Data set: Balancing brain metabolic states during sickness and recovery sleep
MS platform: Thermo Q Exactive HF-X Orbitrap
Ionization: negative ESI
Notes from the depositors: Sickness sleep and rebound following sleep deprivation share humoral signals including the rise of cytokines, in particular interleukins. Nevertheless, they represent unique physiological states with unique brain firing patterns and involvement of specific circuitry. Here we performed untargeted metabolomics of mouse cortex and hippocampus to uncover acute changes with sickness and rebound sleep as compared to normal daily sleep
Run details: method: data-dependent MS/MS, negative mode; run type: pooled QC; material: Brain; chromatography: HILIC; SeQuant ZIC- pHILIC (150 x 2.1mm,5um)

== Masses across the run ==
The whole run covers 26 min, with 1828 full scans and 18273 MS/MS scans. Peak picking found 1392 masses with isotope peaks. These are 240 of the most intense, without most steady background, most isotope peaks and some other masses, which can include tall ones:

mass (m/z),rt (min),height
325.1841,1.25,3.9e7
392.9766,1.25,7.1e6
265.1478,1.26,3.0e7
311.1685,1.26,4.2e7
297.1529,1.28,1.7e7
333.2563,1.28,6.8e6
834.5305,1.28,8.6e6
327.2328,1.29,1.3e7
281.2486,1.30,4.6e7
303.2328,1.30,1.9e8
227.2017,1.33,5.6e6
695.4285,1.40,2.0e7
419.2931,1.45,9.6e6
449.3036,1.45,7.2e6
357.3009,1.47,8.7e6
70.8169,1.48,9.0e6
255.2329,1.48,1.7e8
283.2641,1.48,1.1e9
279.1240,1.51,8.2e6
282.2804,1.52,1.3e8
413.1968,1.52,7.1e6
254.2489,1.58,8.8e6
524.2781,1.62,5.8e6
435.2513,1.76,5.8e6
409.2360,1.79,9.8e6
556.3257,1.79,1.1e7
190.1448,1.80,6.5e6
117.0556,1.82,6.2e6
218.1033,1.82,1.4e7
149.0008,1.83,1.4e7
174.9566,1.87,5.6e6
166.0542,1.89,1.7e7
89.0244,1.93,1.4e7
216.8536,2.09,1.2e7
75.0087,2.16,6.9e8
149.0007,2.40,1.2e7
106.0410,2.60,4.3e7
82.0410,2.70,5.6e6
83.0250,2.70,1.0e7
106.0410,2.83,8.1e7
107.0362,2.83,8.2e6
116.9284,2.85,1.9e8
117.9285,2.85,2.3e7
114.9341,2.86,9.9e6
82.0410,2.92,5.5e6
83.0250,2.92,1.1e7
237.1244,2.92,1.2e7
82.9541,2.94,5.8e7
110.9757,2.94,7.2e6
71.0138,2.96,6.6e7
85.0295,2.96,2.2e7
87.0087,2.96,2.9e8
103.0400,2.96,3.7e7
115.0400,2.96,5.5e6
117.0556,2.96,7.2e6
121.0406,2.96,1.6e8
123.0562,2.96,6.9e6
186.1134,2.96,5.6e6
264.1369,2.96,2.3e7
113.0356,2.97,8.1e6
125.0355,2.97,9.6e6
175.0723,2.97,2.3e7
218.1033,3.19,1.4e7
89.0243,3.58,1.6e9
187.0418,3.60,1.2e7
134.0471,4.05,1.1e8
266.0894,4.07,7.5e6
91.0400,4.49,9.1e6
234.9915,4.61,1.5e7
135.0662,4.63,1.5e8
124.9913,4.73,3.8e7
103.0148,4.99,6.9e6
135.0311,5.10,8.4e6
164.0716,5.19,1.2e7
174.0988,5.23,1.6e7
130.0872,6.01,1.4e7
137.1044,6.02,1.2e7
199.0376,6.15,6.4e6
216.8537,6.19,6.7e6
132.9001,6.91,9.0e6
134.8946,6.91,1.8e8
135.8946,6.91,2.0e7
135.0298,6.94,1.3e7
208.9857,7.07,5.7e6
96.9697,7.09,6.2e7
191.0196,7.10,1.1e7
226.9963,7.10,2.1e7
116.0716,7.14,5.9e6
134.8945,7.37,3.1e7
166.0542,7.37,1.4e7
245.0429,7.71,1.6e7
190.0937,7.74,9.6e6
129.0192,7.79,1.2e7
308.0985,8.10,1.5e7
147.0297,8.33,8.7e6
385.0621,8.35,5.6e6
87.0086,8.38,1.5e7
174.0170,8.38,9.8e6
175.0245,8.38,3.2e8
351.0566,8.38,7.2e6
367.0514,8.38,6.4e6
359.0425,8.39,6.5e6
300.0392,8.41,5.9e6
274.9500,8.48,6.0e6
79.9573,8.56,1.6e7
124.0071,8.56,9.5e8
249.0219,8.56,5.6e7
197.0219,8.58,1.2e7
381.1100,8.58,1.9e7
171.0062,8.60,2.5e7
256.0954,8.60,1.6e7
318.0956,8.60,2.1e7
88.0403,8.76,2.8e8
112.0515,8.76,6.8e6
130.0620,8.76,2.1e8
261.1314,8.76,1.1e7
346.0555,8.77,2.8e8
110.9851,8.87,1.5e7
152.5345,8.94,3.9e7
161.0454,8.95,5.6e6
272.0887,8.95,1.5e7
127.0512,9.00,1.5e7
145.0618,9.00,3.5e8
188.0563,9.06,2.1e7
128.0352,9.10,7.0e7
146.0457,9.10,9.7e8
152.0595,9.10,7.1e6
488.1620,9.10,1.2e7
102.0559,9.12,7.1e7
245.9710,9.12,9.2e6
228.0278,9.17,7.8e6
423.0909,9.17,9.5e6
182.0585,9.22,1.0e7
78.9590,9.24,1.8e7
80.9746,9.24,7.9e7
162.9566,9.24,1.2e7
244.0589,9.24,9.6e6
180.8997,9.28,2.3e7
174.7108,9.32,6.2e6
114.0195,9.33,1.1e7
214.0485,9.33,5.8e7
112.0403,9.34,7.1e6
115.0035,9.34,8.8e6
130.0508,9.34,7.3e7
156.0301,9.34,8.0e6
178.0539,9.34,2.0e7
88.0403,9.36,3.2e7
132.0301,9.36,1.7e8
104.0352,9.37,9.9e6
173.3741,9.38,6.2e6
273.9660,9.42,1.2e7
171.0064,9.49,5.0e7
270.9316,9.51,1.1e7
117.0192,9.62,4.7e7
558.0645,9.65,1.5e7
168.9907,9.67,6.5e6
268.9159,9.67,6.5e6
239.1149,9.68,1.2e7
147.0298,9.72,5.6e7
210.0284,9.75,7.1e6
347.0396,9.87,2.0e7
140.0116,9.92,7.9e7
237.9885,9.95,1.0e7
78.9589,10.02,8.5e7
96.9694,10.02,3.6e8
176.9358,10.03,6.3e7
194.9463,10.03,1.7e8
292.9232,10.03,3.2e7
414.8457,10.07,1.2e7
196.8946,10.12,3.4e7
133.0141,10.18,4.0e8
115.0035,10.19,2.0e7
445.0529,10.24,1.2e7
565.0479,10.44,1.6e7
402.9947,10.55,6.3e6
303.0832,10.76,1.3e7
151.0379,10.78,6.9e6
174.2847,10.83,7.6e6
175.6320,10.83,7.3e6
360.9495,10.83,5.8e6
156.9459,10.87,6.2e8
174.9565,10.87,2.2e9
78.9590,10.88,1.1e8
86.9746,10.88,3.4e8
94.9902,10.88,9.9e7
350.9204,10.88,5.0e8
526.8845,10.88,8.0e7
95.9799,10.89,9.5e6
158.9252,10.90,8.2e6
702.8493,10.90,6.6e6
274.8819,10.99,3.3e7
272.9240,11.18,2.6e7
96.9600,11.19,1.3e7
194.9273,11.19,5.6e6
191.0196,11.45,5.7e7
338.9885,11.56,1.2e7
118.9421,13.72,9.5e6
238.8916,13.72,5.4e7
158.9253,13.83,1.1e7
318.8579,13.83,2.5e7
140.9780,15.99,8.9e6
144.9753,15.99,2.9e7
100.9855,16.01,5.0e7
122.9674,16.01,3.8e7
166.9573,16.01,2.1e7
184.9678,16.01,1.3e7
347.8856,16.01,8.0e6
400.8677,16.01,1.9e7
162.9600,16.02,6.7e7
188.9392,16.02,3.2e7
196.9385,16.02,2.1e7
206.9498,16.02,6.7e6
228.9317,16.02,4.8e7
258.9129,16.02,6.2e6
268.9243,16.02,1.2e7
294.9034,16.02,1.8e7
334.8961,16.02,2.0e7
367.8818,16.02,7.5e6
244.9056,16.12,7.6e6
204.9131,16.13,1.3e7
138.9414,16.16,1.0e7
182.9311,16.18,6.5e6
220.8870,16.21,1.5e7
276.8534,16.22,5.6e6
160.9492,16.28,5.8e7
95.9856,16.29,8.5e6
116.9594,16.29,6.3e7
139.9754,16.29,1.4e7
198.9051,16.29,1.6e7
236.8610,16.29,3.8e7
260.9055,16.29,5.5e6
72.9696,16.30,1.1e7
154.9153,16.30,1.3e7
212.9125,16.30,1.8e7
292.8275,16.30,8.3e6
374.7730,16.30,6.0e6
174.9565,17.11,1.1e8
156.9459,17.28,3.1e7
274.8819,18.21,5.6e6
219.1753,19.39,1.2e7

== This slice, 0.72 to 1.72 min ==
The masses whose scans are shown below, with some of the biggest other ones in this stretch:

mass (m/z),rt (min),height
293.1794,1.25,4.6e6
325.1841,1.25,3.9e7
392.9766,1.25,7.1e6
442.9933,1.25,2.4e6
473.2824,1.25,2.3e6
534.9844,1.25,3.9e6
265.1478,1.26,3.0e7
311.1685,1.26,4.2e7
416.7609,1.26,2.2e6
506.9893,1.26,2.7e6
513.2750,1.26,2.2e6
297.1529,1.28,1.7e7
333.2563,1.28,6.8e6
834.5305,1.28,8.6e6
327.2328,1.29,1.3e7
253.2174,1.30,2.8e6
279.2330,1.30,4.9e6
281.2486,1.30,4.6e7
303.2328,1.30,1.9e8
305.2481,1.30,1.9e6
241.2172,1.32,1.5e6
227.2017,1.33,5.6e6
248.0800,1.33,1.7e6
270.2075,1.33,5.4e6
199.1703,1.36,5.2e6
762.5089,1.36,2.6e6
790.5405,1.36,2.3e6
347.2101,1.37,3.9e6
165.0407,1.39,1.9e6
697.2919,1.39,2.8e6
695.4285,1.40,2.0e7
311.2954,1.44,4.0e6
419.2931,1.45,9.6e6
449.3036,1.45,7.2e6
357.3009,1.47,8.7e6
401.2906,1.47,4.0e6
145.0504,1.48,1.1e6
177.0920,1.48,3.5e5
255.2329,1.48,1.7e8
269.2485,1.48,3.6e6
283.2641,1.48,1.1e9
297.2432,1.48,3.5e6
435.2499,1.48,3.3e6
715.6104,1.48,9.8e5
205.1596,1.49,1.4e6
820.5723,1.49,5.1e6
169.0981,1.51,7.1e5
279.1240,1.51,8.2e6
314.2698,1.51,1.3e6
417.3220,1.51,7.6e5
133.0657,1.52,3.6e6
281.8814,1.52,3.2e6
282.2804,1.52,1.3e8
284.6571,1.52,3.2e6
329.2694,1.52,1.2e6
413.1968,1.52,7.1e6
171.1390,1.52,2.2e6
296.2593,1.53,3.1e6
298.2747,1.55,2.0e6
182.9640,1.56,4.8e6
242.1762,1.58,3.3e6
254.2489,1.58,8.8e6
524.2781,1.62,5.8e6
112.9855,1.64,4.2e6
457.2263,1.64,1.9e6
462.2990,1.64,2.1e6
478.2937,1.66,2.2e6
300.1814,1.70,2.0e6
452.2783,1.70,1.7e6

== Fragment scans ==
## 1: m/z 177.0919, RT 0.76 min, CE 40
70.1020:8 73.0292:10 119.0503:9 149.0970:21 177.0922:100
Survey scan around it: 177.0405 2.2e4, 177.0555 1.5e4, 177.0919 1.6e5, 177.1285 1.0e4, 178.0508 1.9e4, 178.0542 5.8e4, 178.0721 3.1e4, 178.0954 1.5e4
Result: C11H13O2-; most likely C11H14O2 as [M-H]-. No structure assigned. Confidence 0.84.
Chance of each structure for C11H14O2 [M-H]-: 2-butan-2-yl-6-hydroxybenzaldehyde, CCC(C)c1cccc(O)c1C=O (0.15); something else (0.85)
Annotated peaks: 177.0922: precursor; 149.0970: C10H13O- loss of CO; 119.0503: C8H7O- loss of C3H6O; 73.0292: C3H5O2- loss of C8H8

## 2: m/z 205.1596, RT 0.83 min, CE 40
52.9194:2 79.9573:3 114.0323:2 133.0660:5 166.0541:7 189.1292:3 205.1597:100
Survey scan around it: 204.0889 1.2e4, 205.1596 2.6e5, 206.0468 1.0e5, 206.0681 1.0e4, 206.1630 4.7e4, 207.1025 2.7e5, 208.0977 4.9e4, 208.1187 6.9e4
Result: Ion formula probably C14H21O-. A better scan would help confirm this.

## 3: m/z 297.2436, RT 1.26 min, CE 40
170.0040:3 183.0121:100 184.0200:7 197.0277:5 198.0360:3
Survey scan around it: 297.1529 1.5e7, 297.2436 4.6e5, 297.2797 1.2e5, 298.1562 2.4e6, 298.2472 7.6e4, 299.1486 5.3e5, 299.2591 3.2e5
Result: C18H33O3-; most likely C18H34O3 as [M-H]-. No structure assigned. The spectrum may be mixed.

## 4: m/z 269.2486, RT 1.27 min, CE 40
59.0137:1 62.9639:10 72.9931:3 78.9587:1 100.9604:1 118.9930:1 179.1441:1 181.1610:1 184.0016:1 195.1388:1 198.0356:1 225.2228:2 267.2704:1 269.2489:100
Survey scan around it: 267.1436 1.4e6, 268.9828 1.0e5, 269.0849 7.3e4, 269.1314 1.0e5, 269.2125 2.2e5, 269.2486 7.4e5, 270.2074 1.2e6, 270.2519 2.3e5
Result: Composition C17H33O2-; not identified further. A better scan would help confirm this.

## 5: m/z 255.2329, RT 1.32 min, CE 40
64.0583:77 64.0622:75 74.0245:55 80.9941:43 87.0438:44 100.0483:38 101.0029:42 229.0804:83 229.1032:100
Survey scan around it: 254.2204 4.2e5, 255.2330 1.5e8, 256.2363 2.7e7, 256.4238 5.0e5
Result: Ion formula probably C16H31O2-. Possibly formed in the source. Some main peaks are unassigned, so the spectrum may be mixed.

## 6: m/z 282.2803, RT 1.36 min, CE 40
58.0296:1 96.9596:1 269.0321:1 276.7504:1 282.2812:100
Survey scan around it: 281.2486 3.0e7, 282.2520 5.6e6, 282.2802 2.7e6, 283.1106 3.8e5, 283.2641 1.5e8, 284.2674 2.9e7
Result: C18H36NO-; most likely C18H37NO as [M-H]-. No structure assigned. The spectrum may be mixed.

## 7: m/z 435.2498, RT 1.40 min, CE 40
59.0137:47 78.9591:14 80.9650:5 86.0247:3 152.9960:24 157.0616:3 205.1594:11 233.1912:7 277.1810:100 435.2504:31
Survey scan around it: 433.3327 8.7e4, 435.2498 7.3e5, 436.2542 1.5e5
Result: C23H35N2O6-; most likely C23H36N2O6 as [M-H]-. No structure assigned. Confidence 0.94. Class: Carboxylic acids and derivatives.
Chance of each structure for C23H36N2O6 [M-H]-: CC(C)(C)c1cc(CCC(=O)OCCNC(=O)C(=O)NCCO)cc(C(C)(C)C)c1O (in silico) (0.22); something else (0.78)
Annotated peaks: 435.2504: precursor; 277.1810: C17H25O3- loss of C6H10N2O3; 233.1912: C16H25O-; 205.1594: C14H21O-; 59.0137: C2H3O2-

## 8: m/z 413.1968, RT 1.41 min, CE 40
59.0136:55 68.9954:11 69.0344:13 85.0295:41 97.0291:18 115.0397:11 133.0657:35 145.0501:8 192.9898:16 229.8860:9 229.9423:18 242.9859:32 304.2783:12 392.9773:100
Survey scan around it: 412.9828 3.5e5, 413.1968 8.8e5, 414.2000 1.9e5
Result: Ion formula probably C24H29O6-. Some main peaks are unassigned, so the spectrum may be mixed.

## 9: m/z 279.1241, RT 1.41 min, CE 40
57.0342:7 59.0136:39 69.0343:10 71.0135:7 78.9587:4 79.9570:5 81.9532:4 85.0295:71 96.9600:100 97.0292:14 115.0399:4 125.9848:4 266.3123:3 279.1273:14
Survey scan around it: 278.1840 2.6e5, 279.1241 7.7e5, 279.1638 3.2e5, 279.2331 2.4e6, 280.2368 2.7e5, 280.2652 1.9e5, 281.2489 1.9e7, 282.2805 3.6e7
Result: No confident match or formula. The spectrum may be mixed.

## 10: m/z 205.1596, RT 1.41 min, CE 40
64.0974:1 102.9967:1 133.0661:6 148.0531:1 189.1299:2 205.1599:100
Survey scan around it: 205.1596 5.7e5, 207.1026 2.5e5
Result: Comes out with scan 7, which has this ion among its fragments, so it may be a piece formed before the scan. Without that clue: C14H21O-; most likely C14H22O as [M-H]-. No structure assigned. Confidence 0.97.
Chance of each structure for C14H22O [M-H]-: 4-(1,1,3,3-Tetramethylbutyl)phenol, CC(C)(C)CC(C)(C)c1ccc(O)cc1 (0.16); Phenol, 2-(1,1,3,3-tetramethylbutyl)-, CC(C)(C)CC(C)(C)c1ccccc1O (0.06); 4-(2,5-dimethylhexan-2-yl)phenol, CC(C)CCC(C)(C)c1ccc(O)cc1 (0.05); 4-(2-methylheptan-2-yl)phenol, CCCCCC(C)(C)c1ccc(O)cc1 (0.05); something else (0.68)
Annotated peaks: 205.1599: precursor; 133.0661: C9H9O- loss of C5H12

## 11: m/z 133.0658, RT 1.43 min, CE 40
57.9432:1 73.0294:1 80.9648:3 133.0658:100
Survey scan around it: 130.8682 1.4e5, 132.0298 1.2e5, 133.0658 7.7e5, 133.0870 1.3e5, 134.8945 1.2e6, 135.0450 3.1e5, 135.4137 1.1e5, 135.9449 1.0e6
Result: Elutes with scan 8, which has this ion among its fragments, so it may be a piece broken off in the ion source. Without that clue: Ion formula probably C9H9O-.

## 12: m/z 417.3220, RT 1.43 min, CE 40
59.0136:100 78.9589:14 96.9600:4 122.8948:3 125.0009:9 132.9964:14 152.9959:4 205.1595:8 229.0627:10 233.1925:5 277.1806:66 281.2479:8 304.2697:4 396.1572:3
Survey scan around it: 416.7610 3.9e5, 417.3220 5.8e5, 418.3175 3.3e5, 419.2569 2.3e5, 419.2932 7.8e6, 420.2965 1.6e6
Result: A weak lead: MG 18:0, C21H42O4, [M+CH3COO]-. Another ion of the same compound would help confirm this. Confidence 0.57.
Annotated peaks: 281.2479: C18H33O2- loss of C5H12O4; 205.1595: C14H21O-; 59.0136: C2H3O2-

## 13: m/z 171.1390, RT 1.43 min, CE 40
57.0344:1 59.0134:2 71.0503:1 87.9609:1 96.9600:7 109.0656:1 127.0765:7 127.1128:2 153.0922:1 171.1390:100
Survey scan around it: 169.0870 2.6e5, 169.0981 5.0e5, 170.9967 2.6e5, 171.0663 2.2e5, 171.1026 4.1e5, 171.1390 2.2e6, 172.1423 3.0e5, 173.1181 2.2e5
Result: C10H19O2-; most likely C10H20O2 as [M-H]-. No structure assigned. Confidence 0.98.
Annotated peaks: 171.1390: precursor; 127.1128: C8H15O- loss of C2H4O; 127.0765: C7H11O2- loss of C3H8; 109.0656: C7H9O-; 71.0503: C4H7O- loss of C6H12O; 59.0134: C2H3O2- loss of C8H16; 57.0344: C3H5O- loss of C7H14O

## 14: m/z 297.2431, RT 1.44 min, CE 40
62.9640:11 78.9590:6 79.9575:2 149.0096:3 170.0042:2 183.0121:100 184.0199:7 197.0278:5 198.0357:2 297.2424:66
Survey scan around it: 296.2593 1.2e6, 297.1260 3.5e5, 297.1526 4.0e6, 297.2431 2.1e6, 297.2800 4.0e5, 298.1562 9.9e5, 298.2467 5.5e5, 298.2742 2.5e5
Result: C18H33O3-; most likely C18H34O3 as [M-H]-. No structure assigned. The spectrum may be mixed.

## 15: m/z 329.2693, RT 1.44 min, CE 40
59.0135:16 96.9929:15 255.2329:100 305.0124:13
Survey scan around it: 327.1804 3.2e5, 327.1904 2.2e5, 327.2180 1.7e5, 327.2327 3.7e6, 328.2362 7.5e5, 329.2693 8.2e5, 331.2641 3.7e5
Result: Composition C19H37O4-; not identified further. Confidence 1.00.
Annotated peaks: 255.2329: C16H31O2- loss of C3H6O2; 59.0135: C2H3O2-

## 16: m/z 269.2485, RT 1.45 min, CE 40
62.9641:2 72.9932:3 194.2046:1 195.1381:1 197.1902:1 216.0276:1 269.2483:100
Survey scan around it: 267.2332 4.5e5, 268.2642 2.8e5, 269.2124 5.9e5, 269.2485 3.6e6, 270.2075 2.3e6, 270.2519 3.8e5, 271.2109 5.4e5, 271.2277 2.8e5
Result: Composition C17H33O2-; not identified further. Possibly formed in the source.

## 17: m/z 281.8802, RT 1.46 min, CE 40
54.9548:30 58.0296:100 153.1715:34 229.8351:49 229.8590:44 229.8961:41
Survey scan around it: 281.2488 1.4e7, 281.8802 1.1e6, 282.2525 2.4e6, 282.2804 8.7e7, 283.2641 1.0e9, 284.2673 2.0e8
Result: Reads as inorganic or metal-containing ion. Confidence 0.65. The spectrum may be mixed.

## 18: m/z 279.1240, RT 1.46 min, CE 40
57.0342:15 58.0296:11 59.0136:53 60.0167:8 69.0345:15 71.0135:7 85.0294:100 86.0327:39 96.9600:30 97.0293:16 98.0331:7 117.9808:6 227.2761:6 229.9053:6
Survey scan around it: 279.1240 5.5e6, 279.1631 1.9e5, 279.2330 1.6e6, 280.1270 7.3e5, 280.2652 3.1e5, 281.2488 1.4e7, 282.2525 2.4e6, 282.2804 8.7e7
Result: No confident match or formula.

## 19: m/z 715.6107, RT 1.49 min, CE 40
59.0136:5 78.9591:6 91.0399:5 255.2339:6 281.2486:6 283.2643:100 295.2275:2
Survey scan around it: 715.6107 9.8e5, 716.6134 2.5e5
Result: Ranked ion formulas (unconfirmed): C42H83O8- 0.31; C41H84N2O5P- 0.13.

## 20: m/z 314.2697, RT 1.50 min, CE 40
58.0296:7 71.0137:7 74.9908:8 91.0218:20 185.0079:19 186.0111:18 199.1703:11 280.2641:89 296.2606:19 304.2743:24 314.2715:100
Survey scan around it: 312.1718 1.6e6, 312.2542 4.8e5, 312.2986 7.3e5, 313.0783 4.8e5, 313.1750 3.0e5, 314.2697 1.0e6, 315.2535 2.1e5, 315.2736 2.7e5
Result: Ion formula probably C18H36NO3-.

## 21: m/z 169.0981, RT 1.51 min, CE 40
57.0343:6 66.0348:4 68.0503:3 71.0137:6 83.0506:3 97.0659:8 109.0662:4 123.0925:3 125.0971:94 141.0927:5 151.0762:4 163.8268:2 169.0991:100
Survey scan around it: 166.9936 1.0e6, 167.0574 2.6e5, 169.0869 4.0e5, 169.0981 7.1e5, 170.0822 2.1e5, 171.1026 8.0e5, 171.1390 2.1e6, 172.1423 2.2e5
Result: Ion formula probably C8H13N2O2-.

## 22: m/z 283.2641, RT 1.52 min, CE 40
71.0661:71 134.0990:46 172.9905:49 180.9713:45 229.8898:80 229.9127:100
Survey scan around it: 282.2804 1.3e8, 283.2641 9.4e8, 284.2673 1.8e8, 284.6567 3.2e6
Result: Ion formula probably C18H35O2-. Some main peaks are unassigned, so the spectrum may be mixed.

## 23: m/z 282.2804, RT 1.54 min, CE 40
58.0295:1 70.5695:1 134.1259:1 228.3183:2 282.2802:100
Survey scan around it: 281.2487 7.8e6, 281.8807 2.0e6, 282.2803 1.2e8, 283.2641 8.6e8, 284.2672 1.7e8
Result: Composition C18H36NO-; not identified further. A better scan would help confirm this.

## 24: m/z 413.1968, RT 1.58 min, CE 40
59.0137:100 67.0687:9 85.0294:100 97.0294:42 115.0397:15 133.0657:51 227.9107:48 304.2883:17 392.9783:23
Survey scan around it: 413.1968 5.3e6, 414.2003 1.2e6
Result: Ion formula probably C24H29O6-. A better scan would help confirm this. Confidence 0.90.
Chance of each structure for C24H30O6 [M-H]-: Dimethyldibenzylidene sorbitol, Cc1ccc(C2OC3COC(c4ccc(C)c(C)c4)OC3C(C(O)CO)O2)cc1C (0.31); something else (0.69)
Annotated peaks: 133.0657: C9H9O-; 115.0397: C5H7O3-; 97.0294: C5H5O2-; 85.0294: C4H5O2-; 59.0137: C2H3O2-

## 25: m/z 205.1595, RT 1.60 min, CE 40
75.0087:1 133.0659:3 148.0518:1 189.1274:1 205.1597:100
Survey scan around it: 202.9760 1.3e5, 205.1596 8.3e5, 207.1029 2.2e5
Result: Comes out with scan 7, whose fragments include this mass, so it may be a piece broken off in the ion source. From this scan alone: C14H21O-; most likely C14H22O as [M-H]-. No structure assigned. Confidence 0.99.
Chance of each structure for C14H22O [M-H]-: 4-(1,1,3,3-Tetramethylbutyl)phenol, CC(C)(C)CC(C)(C)c1ccc(O)cc1 (0.16); Phenol, 2-(1,1,3,3-tetramethylbutyl)-, CC(C)(C)CC(C)(C)c1ccccc1O (0.06); 4-(2,5-dimethylhexan-2-yl)phenol, CC(C)CCC(C)(C)c1ccc(O)cc1 (0.05); 4-(2-methylheptan-2-yl)phenol, CCCCCC(C)(C)c1ccc(O)cc1 (0.05); something else (0.68)
Annotated peaks: 205.1597: precursor; 189.1274: C13H17O- loss of CH4; 133.0659: C9H9O- loss of C5H12

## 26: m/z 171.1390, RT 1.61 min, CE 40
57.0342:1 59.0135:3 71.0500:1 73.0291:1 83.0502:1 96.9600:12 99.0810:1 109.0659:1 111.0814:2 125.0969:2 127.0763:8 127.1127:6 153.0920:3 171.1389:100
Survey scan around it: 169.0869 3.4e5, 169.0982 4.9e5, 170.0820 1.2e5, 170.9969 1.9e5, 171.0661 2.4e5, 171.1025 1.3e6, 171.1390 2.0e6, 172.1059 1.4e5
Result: C10H19O2-; most likely C10H20O2 as [M-H]-. No structure assigned. Confidence 0.93.
Annotated peaks: 171.1389: precursor; 127.1127: C8H15O- loss of C2H4O; 127.0763: C7H11O2- loss of C3H8; 125.0969: C8H13O- loss of C2H6O; 111.0814: C7H11O- loss of C3H8O; 109.0659: C7H9O-; 99.0810: C6H11O- loss of C4H8O; 83.0502: C5H7O- loss of C5H12O; 73.0291: C3H5O2- loss of C7H14; 71.0500: C4H7O- loss of C6H12O; 59.0135: C2H3O2- loss of C8H16; 57.0342: C3H5O- loss of C7H14O

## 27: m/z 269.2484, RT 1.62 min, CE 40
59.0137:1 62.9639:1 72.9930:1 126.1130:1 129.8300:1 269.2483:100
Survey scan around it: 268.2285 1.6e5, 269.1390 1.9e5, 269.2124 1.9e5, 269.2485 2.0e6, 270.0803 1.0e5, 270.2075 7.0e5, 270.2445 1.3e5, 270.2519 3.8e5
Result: Ion formula probably C17H33O2-.

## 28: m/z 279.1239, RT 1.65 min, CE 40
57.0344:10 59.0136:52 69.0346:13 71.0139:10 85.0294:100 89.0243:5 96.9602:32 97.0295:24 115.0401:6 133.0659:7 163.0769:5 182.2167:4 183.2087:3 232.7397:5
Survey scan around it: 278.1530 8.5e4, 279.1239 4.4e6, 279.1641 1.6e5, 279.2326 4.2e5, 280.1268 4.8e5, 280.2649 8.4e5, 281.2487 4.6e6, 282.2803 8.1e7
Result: No annotation.

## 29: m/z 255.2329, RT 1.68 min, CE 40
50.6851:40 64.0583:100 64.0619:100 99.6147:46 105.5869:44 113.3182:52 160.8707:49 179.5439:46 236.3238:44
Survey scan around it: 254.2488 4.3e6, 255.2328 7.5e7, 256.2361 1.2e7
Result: Composition C16H31O2-; not identified further. Possibly formed in the source. Some main peaks are unassigned, so the spectrum may be mixed.

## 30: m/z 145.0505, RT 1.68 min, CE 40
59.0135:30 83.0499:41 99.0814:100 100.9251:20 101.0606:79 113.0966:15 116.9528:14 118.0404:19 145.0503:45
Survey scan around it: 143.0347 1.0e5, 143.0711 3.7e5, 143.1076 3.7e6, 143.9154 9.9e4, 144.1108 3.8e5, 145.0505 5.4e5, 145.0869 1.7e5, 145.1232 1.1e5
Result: Composition C6H9O4-; not identified further.

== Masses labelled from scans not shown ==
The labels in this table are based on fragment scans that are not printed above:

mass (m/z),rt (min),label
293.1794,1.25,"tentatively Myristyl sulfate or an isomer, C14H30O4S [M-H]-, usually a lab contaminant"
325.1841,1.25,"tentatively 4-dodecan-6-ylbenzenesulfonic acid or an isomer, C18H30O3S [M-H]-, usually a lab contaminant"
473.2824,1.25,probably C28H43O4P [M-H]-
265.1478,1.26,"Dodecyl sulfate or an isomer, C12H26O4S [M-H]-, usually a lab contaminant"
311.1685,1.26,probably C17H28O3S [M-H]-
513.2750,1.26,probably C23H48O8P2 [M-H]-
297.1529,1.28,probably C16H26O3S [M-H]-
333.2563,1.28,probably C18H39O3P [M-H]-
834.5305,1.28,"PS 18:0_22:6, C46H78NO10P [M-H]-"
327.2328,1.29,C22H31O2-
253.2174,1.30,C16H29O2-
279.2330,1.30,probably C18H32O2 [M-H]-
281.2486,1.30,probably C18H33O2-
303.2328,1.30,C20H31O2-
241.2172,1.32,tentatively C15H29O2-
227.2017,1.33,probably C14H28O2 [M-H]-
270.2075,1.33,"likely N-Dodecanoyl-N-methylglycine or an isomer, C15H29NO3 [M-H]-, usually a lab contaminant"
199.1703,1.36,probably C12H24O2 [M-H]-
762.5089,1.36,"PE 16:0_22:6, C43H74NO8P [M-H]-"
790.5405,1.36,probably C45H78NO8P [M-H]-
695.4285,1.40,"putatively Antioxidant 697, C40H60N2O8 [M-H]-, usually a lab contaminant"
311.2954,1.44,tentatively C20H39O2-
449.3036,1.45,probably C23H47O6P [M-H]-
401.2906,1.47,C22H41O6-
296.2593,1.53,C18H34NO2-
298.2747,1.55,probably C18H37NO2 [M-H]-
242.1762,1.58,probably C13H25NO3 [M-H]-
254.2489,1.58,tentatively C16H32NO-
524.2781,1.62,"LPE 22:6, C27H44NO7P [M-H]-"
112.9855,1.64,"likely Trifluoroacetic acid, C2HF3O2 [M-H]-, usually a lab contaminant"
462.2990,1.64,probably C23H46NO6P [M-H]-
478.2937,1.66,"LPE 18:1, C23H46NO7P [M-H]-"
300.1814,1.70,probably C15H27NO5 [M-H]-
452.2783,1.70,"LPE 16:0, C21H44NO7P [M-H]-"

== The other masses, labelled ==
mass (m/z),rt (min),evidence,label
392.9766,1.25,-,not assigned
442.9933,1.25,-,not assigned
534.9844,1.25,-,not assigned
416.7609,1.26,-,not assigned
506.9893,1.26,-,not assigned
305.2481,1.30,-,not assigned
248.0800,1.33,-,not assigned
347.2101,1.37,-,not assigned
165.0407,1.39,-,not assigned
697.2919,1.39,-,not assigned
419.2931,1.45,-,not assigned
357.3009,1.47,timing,probably [M-H]- of the molecule that gives 417.3220 (tentatively MG 18:0)
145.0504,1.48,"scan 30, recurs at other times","probably C6H9O4- (perhaps background, or a peak's tail)"
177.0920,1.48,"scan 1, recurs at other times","probably C11H14O2 [M-H]- (perhaps background, or a peak's tail)"
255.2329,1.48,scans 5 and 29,tentatively C16H31O2- (the spectrum may be mixed)
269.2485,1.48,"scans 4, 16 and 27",probably C17H33O2-
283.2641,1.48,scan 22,tentatively C18H35O2- (the spectrum may be mixed)
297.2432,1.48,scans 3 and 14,probably C18H34O3 [M-H]- (the spectrum may be mixed)
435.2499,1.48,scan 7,probably C23H36N2O6 [M-H]-
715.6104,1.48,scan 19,not assigned
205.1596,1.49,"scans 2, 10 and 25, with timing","C14H21O-, probably an in-source fragment of the molecule that gives 435.2499 (C23H36N2O6)"
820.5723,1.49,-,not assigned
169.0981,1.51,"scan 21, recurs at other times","tentatively C8H13N2O2- (perhaps background, or a peak's tail)"
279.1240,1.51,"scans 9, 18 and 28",not assigned
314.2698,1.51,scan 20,tentatively C18H36NO3-
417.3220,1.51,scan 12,"tentatively MG 18:0, C21H42O4 [M+CH3COO]-"
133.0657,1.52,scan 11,tentatively C9H9O-
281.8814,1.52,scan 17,probably an inorganic or metal-containing ion
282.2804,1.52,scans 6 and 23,probably C18H37NO [M-H]- (the spectrum may be mixed)
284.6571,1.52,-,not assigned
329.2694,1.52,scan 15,C19H37O4-
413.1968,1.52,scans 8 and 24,tentatively C24H29O6- (the spectrum may be mixed)
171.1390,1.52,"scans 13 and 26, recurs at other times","probably C10H20O2 [M-H]- (perhaps background, or a peak's tail)"
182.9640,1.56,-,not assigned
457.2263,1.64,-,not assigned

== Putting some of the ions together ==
- At 1.48 min, 2 masses probably come from one molecule, C23H36N2O6: 435.2499 [M-H]- and 205.1596 fragment.
- At 1.51 min, 2 masses probably come from one molecule, tentatively MG 18:0 (C21H42O4): 417.3220 [M+CH3COO]- and 357.3009 [M-H]-.